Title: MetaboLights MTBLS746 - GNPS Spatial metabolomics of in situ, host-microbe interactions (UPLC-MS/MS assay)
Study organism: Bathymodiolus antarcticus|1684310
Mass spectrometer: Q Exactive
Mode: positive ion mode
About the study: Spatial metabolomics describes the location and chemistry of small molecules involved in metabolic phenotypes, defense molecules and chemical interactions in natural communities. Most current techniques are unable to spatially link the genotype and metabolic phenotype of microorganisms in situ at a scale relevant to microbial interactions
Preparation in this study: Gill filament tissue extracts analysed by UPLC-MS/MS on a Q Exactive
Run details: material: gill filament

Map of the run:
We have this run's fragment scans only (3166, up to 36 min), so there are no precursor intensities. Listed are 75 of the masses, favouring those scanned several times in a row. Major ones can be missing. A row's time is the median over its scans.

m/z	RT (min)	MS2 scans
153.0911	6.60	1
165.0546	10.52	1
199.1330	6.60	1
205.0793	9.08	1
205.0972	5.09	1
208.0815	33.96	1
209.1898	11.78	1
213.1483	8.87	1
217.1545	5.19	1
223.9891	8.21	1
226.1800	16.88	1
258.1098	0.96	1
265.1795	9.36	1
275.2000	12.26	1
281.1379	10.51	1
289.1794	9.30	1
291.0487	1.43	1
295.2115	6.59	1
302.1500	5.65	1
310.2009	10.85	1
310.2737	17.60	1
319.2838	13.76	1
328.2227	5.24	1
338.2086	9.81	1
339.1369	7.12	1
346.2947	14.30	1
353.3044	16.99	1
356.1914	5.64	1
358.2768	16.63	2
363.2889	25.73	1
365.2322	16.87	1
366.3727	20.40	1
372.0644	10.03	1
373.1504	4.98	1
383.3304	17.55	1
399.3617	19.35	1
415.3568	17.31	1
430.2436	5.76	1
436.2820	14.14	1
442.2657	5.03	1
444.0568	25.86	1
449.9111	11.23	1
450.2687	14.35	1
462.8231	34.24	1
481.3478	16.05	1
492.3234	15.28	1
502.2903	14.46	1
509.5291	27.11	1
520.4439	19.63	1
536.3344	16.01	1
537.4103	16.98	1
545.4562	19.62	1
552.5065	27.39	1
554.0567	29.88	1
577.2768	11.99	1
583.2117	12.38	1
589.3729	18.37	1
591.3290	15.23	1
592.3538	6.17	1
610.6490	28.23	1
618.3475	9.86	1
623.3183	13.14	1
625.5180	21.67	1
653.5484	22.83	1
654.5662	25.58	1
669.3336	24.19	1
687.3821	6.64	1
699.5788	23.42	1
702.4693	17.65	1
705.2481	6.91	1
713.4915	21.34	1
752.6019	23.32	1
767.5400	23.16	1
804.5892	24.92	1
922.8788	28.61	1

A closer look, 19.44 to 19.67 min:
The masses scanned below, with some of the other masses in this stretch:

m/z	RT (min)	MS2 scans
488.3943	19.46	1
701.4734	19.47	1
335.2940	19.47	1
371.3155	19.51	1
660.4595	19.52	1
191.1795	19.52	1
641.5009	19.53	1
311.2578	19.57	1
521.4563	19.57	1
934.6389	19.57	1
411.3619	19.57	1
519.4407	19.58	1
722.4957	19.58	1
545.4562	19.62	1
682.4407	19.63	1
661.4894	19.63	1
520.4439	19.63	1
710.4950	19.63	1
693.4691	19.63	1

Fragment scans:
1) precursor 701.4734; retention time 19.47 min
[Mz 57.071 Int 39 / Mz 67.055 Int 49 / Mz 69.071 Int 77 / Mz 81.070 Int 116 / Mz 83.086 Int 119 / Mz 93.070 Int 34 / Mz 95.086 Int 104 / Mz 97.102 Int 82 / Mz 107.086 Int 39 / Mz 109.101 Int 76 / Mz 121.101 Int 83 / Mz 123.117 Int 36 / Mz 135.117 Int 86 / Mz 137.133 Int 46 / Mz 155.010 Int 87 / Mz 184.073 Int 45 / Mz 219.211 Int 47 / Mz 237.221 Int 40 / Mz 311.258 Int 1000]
Tentative composition C38H70O9P+.

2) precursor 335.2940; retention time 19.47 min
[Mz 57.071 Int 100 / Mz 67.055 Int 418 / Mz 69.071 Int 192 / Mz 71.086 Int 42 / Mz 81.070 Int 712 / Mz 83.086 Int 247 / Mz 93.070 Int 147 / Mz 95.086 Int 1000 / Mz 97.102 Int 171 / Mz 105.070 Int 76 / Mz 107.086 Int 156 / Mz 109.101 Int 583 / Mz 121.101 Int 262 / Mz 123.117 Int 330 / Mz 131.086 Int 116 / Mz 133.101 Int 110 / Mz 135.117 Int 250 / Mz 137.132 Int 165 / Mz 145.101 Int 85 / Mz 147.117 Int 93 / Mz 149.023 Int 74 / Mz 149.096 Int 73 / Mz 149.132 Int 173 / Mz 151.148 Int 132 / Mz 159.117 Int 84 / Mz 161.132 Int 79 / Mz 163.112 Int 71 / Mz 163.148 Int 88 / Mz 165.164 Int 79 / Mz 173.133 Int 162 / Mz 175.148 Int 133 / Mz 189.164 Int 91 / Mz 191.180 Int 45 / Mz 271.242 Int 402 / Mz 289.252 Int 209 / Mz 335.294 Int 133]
The ion is C22H39O2+.
Peaks: 335.294: C22H39O2+ precursor; 289.252: C20H33O+ (loss of C2H6O); 271.242: C20H31+; 191.180: C14H23+ (loss of C8H16O2); 189.164: C14H21+ (loss of C8H18O2); 175.148: C13H19+ (loss of C9H20O2); 173.133: C13H17+; 165.164: C12H21+ (loss of C10H18O2); 163.148: C12H19+ (loss of C10H20O2); 163.112: C11H15O+ (loss of C11H24O); 161.132: C12H17+ (loss of C10H22O2); 159.117: C12H15+; 151.148: C11H19+ (loss of C11H20O2); 149.132: C11H17+ (loss of C11H22O2); 149.096: C10H13O+ (loss of C12H26O); 147.117: C11H15+ (loss of C11H24O2); 145.101: C11H13+; 137.132: C10H17+ (loss of C12H22O2); 135.117: C10H15+; 133.101: C10H13+; 131.086: C10H11+; 123.117: C9H15+; 121.101: C9H13+; 109.101: C8H13+; 107.086: C8H11+; 105.070: C8H9+; 97.102: C7H13+; 95.086: C7H11+; 93.070: C7H9+; 83.086: C6H11+; 81.070: C6H9+; 71.086: C5H11+; 69.071: C5H9+; 67.055: C5H7+; 57.071: C4H9+

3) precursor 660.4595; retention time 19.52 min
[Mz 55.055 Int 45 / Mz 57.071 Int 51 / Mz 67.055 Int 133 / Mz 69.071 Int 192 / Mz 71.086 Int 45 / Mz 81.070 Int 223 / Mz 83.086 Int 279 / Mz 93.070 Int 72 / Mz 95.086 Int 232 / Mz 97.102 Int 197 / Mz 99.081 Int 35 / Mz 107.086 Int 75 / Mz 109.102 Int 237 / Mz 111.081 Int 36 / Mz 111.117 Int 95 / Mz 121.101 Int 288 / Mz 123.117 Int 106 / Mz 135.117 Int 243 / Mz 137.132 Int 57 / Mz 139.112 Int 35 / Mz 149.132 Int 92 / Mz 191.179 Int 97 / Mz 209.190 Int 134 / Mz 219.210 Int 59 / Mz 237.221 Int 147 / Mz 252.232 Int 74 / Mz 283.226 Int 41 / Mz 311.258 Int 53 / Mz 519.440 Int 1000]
phosphatidylethanolamine; PE 30:2; C35H66NO8P; [M+H]+.
Peaks: 311.258: C19H35O3+; 252.232: C16H30NO+; 237.221: C16H29O+; 219.210: C16H27+; 209.190: C14H25O+; 191.179: C14H23+; 149.132: C11H17+; 137.132: C10H17+; 135.117: C10H15+; 123.117: C9H15+; 121.101: C9H13+; 111.117: C8H15+; 109.102: C8H13+; 107.086: C8H11+; 97.102: C7H13+; 95.086: C7H11+; 93.070: C7H9+; 83.086: C6H11+; 81.070: C6H9+; 71.086: C5H11+; 69.071: C5H9+; 67.055: C5H7+; 57.071: C4H9+; 55.055: C4H7+

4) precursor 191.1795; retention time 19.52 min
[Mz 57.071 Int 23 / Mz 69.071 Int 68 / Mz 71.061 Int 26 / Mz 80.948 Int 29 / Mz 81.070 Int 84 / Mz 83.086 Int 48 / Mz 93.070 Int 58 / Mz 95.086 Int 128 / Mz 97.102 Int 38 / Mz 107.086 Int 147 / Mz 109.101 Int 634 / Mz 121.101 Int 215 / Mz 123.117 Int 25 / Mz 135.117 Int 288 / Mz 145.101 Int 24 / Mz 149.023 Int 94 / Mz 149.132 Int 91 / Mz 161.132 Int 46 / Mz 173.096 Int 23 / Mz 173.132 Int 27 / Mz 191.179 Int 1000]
The ion is C14H23+.
Peaks: 191.179: C14H23+ precursor; 161.132: C12H17+ (loss of C2H6); 149.132: C11H17+ (loss of C3H6); 135.117: C10H15+ (loss of C4H8); 121.101: C9H13+ (loss of C5H10); 109.101: C8H13+ (loss of C6H10); 107.086: C8H11+ (loss of C6H12); 97.102: C7H13+ (loss of C7H10); 95.086: C7H11+ (loss of C7H12); 93.070: C7H9+ (loss of C7H14); 83.086: C6H11+ (loss of C8H12); 81.070: C6H9+ (loss of C8H14); 69.071: C5H9+ (loss of C9H14)

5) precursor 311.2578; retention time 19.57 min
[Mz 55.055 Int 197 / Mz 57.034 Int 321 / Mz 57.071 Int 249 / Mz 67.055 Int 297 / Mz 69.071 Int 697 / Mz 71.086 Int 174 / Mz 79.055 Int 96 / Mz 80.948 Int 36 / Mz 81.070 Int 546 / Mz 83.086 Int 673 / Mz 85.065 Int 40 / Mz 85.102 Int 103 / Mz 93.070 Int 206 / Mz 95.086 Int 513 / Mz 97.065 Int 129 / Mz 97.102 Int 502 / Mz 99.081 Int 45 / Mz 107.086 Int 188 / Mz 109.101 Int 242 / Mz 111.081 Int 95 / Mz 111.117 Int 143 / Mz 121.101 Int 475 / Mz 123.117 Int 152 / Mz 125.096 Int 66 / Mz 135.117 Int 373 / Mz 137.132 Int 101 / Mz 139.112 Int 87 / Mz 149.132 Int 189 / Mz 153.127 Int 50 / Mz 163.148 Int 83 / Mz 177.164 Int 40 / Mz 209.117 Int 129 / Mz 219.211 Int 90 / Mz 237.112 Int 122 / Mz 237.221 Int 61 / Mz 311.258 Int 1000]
Ion C19H35O3+, likely [M+H-H2O]+ of C19H36O4; structure open. Class: Glycerolipids.
Peaks: 311.258: C19H35O3+ precursor; 237.221: C16H29O+ (loss of C3H6O2); 219.211: C16H27+ (loss of C3H8O3); 177.164: C13H21+ (loss of C6H14O3); 163.148: C12H19+ (loss of C7H16O3); 153.127: C10H17O+ (loss of C9H18O2); 149.132: C11H17+ (loss of C8H18O3); 139.112: C9H15O+ (loss of C10H20O2); 137.132: C10H17+ (loss of C9H18O3); 135.117: C10H15+ (loss of C9H20O3); 125.096: C8H13O+ (loss of C11H22O2); 123.117: C9H15+ (loss of C10H20O3); 121.101: C9H13+ (loss of C10H22O3); 111.117: C8H15+; 111.081: C7H11O+; 109.101: C8H13+; 107.086: C8H11+; 99.081: C6H11O+; 97.102: C7H13+; 97.065: C6H9O+; 95.086: C7H11+; 93.070: C7H9+; 85.102: C6H13+; 85.065: C5H9O+; 83.086: C6H11+; 81.070: C6H9+; 79.055: C6H7+; 71.086: C5H11+; 69.071: C5H9+; 67.055: C5H7+; 57.071: C4H9+; 57.034: C3H5O+; 55.055: C4H7+

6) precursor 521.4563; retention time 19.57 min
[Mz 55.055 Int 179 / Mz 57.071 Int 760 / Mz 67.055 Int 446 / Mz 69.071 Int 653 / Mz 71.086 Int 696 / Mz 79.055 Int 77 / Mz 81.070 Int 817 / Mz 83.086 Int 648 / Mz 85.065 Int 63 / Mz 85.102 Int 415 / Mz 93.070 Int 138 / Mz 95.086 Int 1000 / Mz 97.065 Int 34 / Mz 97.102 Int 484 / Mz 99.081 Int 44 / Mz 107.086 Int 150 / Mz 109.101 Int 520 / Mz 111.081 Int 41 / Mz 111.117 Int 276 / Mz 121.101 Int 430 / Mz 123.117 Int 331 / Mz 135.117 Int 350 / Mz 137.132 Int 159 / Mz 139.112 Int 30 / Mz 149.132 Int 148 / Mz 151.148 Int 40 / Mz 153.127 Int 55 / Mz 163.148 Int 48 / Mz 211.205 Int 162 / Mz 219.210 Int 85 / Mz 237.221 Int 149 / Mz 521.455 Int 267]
Ion C33H61O4+, likely [M+H-H2O]+ of C33H62O5; structure open. Class: Glycerolipids.
Peaks: 521.455: C33H61O4+ precursor; 237.221: C16H29O+; 219.210: C16H27+; 211.205: C14H27O+; 163.148: C12H19+; 153.127: C10H17O+; 151.148: C11H19+; 149.132: C11H17+; 137.132: C10H17+; 135.117: C10H15+; 123.117: C9H15+; 121.101: C9H13+; 111.117: C8H15+; 111.081: C7H11O+; 109.101: C8H13+; 107.086: C8H11+; 99.081: C6H11O+; 97.102: C7H13+; 95.086: C7H11+; 93.070: C7H9+; 85.102: C6H13+; 85.065: C5H9O+; 83.086: C6H11+; 81.070: C6H9+; 79.055: C6H7+; 71.086: C5H11+; 69.071: C5H9+; 67.055: C5H7+; 57.071: C4H9+; 55.055: C4H7+

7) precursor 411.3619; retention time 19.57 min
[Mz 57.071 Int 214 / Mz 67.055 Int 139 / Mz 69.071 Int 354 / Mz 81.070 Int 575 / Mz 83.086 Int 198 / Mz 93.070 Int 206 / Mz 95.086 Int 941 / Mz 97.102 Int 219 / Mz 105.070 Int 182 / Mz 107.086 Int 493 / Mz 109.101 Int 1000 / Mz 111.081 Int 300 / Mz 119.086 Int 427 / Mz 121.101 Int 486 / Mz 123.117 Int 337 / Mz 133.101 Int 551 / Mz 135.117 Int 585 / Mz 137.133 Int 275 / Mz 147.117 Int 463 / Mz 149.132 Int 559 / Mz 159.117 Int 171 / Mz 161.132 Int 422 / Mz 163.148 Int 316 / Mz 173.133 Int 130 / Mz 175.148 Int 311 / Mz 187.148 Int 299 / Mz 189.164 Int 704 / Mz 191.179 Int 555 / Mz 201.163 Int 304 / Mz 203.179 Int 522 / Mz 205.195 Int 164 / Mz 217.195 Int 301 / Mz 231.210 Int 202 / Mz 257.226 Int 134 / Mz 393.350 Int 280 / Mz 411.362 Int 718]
Ion C29H47O+, likely [M+H]+ of C29H46O; structure open. Class: Steroids and steroid derivatives.
Peaks: 411.362: C29H47O+ precursor; 257.226: C19H29+ (loss of C10H18O); 231.210: C17H27+ (loss of C12H20O); 217.195: C16H25+ (loss of C13H22O); 205.195: C15H25+; 203.179: C15H23+; 201.163: C15H21+; 191.179: C14H23+; 189.164: C14H21+; 187.148: C14H19+; 175.148: C13H19+; 173.133: C13H17+; 163.148: C12H19+; 161.132: C12H17+; 159.117: C12H15+; 149.132: C11H17+; 147.117: C11H15+; 137.133: C10H17+; 135.117: C10H15+; 133.101: C10H13+; 123.117: C9H15+; 121.101: C9H13+; 119.086: C9H11+; 111.081: C7H11O+; 109.101: C8H13+; 107.086: C8H11+; 105.070: C8H9+; 97.102: C7H13+; 95.086: C7H11+; 93.070: C7H9+; 83.086: C6H11+; 81.070: C6H9+; 69.071: C5H9+; 67.055: C5H7+; 57.071: C4H9+

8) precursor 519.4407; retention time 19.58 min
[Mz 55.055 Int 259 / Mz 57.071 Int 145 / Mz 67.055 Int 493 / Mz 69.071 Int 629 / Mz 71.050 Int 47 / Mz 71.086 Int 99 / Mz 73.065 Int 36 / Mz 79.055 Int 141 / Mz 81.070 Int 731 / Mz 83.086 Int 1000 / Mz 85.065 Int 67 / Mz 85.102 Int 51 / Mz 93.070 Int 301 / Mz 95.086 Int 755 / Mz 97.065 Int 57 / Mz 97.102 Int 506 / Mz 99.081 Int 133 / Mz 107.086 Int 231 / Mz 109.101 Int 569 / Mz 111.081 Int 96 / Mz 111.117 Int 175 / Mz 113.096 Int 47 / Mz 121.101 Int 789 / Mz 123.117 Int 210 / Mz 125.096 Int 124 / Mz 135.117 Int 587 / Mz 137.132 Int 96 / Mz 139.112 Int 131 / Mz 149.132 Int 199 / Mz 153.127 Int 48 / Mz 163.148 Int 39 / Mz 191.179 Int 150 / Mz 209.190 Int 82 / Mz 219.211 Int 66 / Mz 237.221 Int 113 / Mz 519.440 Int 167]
The ion is C33H59O4+. Class: Glycerolipids. May be an in-source fragment.
Peaks: 519.440: C33H59O4+ precursor; 237.221: C16H29O+; 219.211: C16H27+; 209.190: C14H25O+; 191.179: C14H23+; 153.127: C10H17O+; 149.132: C11H17+; 139.112: C9H15O+; 137.132: C10H17+; 135.117: C10H15+; 125.096: C8H13O+; 123.117: C9H15+; 121.101: C9H13+; 113.096: C7H13O+; 111.117: C8H15+; 111.081: C7H11O+; 109.101: C8H13+; 107.086: C8H11+; 99.081: C6H11O+; 97.102: C7H13+; 97.065: C6H9O+; 95.086: C7H11+; 93.070: C7H9+; 85.102: C6H13+; 85.065: C5H9O+; 83.086: C6H11+; 81.070: C6H9+; 79.055: C6H7+; 71.086: C5H11+; 71.050: C4H7O+; 69.071: C5H9+; 67.055: C5H7+; 57.071: C4H9+; 55.055: C4H7+

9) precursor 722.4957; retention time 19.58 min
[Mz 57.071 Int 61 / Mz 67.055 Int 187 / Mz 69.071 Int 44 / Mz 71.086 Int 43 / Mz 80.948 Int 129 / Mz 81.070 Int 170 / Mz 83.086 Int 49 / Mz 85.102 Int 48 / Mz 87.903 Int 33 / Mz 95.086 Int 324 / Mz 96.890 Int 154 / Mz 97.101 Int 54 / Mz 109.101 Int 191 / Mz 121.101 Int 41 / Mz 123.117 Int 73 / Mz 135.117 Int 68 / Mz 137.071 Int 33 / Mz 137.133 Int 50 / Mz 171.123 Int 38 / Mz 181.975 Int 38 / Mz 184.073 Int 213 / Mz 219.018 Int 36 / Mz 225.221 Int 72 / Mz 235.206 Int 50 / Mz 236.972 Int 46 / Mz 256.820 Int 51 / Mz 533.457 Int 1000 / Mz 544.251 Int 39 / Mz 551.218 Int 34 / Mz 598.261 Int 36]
Level 3: PG 31:2 | C37H69O10P | [M+NH4]+. Only the total of carbons and double bonds is known.
Peaks: 533.457: C34H61O4+; 235.206: C16H27O+; 225.221: C15H29O+; 137.133: C10H17+; 135.117: C10H15+; 123.117: C9H15+; 121.101: C9H13+; 109.101: C8H13+; 97.101: C7H13+; 95.086: C7H11+; 85.102: C6H13+; 83.086: C6H11+; 81.070: C6H9+; 71.086: C5H11+; 69.071: C5H9+; 67.055: C5H7+; 57.071: C4H9+

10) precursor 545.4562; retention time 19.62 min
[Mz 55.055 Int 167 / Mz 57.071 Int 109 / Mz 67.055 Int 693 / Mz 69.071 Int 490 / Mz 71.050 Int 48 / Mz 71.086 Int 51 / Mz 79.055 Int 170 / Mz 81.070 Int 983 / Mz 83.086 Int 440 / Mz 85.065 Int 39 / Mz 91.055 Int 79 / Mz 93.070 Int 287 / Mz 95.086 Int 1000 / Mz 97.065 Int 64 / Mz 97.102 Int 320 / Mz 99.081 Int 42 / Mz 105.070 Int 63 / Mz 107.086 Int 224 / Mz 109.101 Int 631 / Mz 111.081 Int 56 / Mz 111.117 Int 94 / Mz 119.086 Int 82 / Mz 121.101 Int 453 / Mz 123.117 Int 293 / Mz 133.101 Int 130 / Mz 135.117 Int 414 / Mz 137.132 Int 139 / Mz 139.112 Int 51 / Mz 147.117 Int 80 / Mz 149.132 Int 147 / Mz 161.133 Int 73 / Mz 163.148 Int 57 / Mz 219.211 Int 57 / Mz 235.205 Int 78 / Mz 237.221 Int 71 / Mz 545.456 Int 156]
Tentative composition C35H61O4+.
Peaks: 545.456: C35H61O4+ precursor; 237.221: C16H29O+; 219.211: C16H27+; 163.148: C12H19+; 161.133: C12H17+; 149.132: C11H17+; 147.117: C11H15+; 139.112: C9H15O+; 137.132: C10H17+; 135.117: C10H15+; 133.101: C10H13+; 123.117: C9H15+; 121.101: C9H13+; 119.086: C9H11+; 111.117: C8H15+; 111.081: C7H11O+; 109.101: C8H13+; 107.086: C8H11+; 105.070: C8H9+; 99.081: C6H11O+; 97.102: C7H13+; 97.065: C6H9O+; 95.086: C7H11+; 93.070: C7H9+; 91.055: C7H7+; 83.086: C6H11+; 81.070: C6H9+; 79.055: C6H7+; 71.086: C5H11+; 71.050: C4H7O+; 69.071: C5H9+; 67.055: C5H7+; 57.071: C4H9+; 55.055: C4H7+

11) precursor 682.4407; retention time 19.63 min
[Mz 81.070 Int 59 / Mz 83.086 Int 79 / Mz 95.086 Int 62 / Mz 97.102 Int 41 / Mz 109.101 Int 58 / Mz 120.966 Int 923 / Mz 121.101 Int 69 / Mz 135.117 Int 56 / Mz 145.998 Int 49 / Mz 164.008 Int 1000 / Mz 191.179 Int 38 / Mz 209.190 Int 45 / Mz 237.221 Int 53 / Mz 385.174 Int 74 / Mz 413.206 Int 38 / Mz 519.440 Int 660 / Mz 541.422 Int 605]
[M+Na]+ of PE 30:2, C35H66NO8P.
Peaks: 519.440: C31H60NaO4+ (loss of C4H6NO4P); 237.221: C16H29O+; 209.190: C14H25O+; 164.008: C2H8NNaO4P+; 145.998: C2H6NNaO3P+; 135.117: C10H15+; 121.101: C9H13+; 109.101: C8H13+; 97.102: C7H13+; 95.086: C7H11+; 83.086: C6H11+; 81.070: C6H9+

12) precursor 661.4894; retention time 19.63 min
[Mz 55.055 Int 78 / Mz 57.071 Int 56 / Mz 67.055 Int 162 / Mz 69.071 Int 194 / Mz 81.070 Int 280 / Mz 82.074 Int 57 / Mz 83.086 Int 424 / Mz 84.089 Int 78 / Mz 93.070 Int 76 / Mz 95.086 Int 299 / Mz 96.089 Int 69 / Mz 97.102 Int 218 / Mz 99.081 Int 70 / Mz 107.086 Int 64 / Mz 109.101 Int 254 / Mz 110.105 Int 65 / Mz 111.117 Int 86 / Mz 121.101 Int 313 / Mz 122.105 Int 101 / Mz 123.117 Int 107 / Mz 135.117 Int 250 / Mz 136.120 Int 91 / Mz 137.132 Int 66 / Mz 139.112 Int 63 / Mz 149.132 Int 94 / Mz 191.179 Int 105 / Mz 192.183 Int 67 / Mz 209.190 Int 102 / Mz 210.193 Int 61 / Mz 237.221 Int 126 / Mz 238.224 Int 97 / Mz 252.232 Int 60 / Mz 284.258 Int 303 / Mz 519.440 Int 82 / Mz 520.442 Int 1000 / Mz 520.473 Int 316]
Losses from the precursor: C2H8NO4P to 520.473. Low-mass fragments fit 149.132 C11H17+, 139.112 C9H15O+, 137.132 C10H17+, 135.117 C10H15+, 123.117 C9H15+, 121.101 C9H13+, 111.117 C8H15+, 109.101 C8H13+, 107.086 C8H11+, 99.081 C6H11O+, 97.102 C7H13+, 95.086 C7H11+, 93.070 C7H9+, 83.086 C6H11+, 81.070 C6H9+, 69.071 C5H9+.

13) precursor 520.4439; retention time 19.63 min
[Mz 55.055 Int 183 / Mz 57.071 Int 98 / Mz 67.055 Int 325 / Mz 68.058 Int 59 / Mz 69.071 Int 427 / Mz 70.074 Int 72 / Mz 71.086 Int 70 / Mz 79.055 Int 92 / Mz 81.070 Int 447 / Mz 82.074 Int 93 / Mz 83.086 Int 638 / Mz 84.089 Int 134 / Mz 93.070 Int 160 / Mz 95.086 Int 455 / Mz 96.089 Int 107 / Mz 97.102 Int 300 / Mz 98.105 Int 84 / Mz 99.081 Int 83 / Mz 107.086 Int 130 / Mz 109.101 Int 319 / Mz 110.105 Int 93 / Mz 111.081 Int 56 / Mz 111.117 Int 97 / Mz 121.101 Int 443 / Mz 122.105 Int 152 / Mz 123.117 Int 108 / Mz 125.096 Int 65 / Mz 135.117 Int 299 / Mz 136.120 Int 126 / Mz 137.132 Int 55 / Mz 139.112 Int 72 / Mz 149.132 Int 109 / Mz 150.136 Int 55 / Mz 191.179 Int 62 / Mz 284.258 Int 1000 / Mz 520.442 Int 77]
Tentative composition C33H59O4+. Class: Glycerolipids. What was isolated is the M+1 isotope of that ion.

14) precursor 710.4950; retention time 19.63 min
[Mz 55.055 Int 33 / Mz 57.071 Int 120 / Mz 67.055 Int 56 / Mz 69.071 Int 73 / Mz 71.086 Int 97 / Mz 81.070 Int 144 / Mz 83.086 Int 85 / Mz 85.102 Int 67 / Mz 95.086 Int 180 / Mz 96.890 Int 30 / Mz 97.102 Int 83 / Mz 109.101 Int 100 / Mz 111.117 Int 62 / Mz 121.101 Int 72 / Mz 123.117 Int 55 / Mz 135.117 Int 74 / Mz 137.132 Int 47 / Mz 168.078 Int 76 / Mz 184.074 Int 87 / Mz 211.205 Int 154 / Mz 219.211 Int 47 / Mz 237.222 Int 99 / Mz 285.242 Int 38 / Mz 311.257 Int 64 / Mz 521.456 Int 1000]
Level 3: PG 30:1 | C36H69O10P | [M+NH4]+.
Peaks: 521.456: C33H61O4+; 237.222: C16H29O+; 219.211: C16H27+; 211.205: C14H27O+; 168.078: C5H15NO3P+; 137.132: C10H17+; 135.117: C10H15+; 123.117: C9H15+; 121.101: C9H13+; 111.117: C8H15+; 109.101: C8H13+; 97.102: C7H13+; 95.086: C7H11+; 85.102: C6H13+; 83.086: C6H11+; 81.070: C6H9+; 71.086: C5H11+; 69.071: C5H9+; 67.055: C5H7+; 57.071: C4H9+

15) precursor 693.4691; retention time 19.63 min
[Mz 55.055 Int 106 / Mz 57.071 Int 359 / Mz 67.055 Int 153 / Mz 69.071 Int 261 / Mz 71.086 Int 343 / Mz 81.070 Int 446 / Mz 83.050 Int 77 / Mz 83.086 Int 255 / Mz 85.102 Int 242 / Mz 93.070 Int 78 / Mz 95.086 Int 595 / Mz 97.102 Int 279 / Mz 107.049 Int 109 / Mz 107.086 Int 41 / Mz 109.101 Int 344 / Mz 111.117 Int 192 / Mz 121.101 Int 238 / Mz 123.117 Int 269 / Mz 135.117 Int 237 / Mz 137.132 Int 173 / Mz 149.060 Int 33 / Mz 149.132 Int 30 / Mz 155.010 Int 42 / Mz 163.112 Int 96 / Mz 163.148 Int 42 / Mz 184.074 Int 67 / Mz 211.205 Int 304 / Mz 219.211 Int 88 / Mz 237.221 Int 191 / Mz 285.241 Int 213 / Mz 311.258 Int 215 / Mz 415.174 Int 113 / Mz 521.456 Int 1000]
Comes out with scan 14, and the two masses fit one molecule, C36H69O10P, as [M+NH4]+ there and [M+H]+ here. So this ion is probably C36H70O10P+.
Peaks: 521.456: C33H61O4+ (loss of C3H9O6P); 415.174: C16H32O10P+; 237.221: C16H29O+; 219.211: C16H27+; 211.205: C14H27O+; 163.148: C12H19+; 163.112: C11H15O+; 155.010: C3H8O5P+; 137.132: C10H17+; 135.117: C10H15+; 123.117: C9H15+; 121.101: C9H13+; 111.117: C8H15+; 109.101: C8H13+; 107.086: C8H11+; 107.049: C7H7O+; 97.102: C7H13+; 95.086: C7H11+; 93.070: C7H9+; 85.102: C6H13+; 83.086: C6H11+; 83.050: C5H7O+; 81.070: C6H9+; 71.086: C5H11+; 69.071: C5H9+; 67.055: C5H7+; 57.071: C4H9+; 55.055: C4H7+

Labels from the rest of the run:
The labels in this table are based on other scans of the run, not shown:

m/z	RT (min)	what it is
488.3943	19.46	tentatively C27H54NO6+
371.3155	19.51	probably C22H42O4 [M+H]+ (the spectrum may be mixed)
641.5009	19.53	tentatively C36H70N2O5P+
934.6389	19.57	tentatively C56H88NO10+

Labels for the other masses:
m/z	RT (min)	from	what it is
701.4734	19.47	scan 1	tentatively C38H70O9P+
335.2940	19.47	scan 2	C22H39O2+
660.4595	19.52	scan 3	PE 30:2, C35H66NO8P [M+H]+
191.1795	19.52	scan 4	C14H23+
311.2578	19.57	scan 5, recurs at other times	probably C19H36O4 [M+H-H2O]+ (perhaps background, or a peak's tail)
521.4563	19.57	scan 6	probably C33H62O5 [M+H-H2O]+
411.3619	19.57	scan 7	probably C29H46O [M+H]+
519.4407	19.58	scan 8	C33H59O4+
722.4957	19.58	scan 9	PG 31:2 or its isomer BMP, C37H69O10P [M+NH4]+
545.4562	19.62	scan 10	tentatively C35H61O4+
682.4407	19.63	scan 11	PE 30:2, C35H66NO8P [M+Na]+
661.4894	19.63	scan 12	unknown
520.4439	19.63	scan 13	perhaps an isotope peak of C33H59O4+
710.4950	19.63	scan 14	PG 30:1 or its isomer BMP, C36H69O10P [M+NH4]+
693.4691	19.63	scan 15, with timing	probably [M+H]+ of the molecule that gives 710.4950 (PG 30:1 or its isomer BMP)

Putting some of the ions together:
- At 19.63 min, 2 masses probably come from one molecule, PG 30:1 or its isomer BMP (C36H69O10P): 710.4950 [M+NH4]+ and 693.4691 [M+H]+.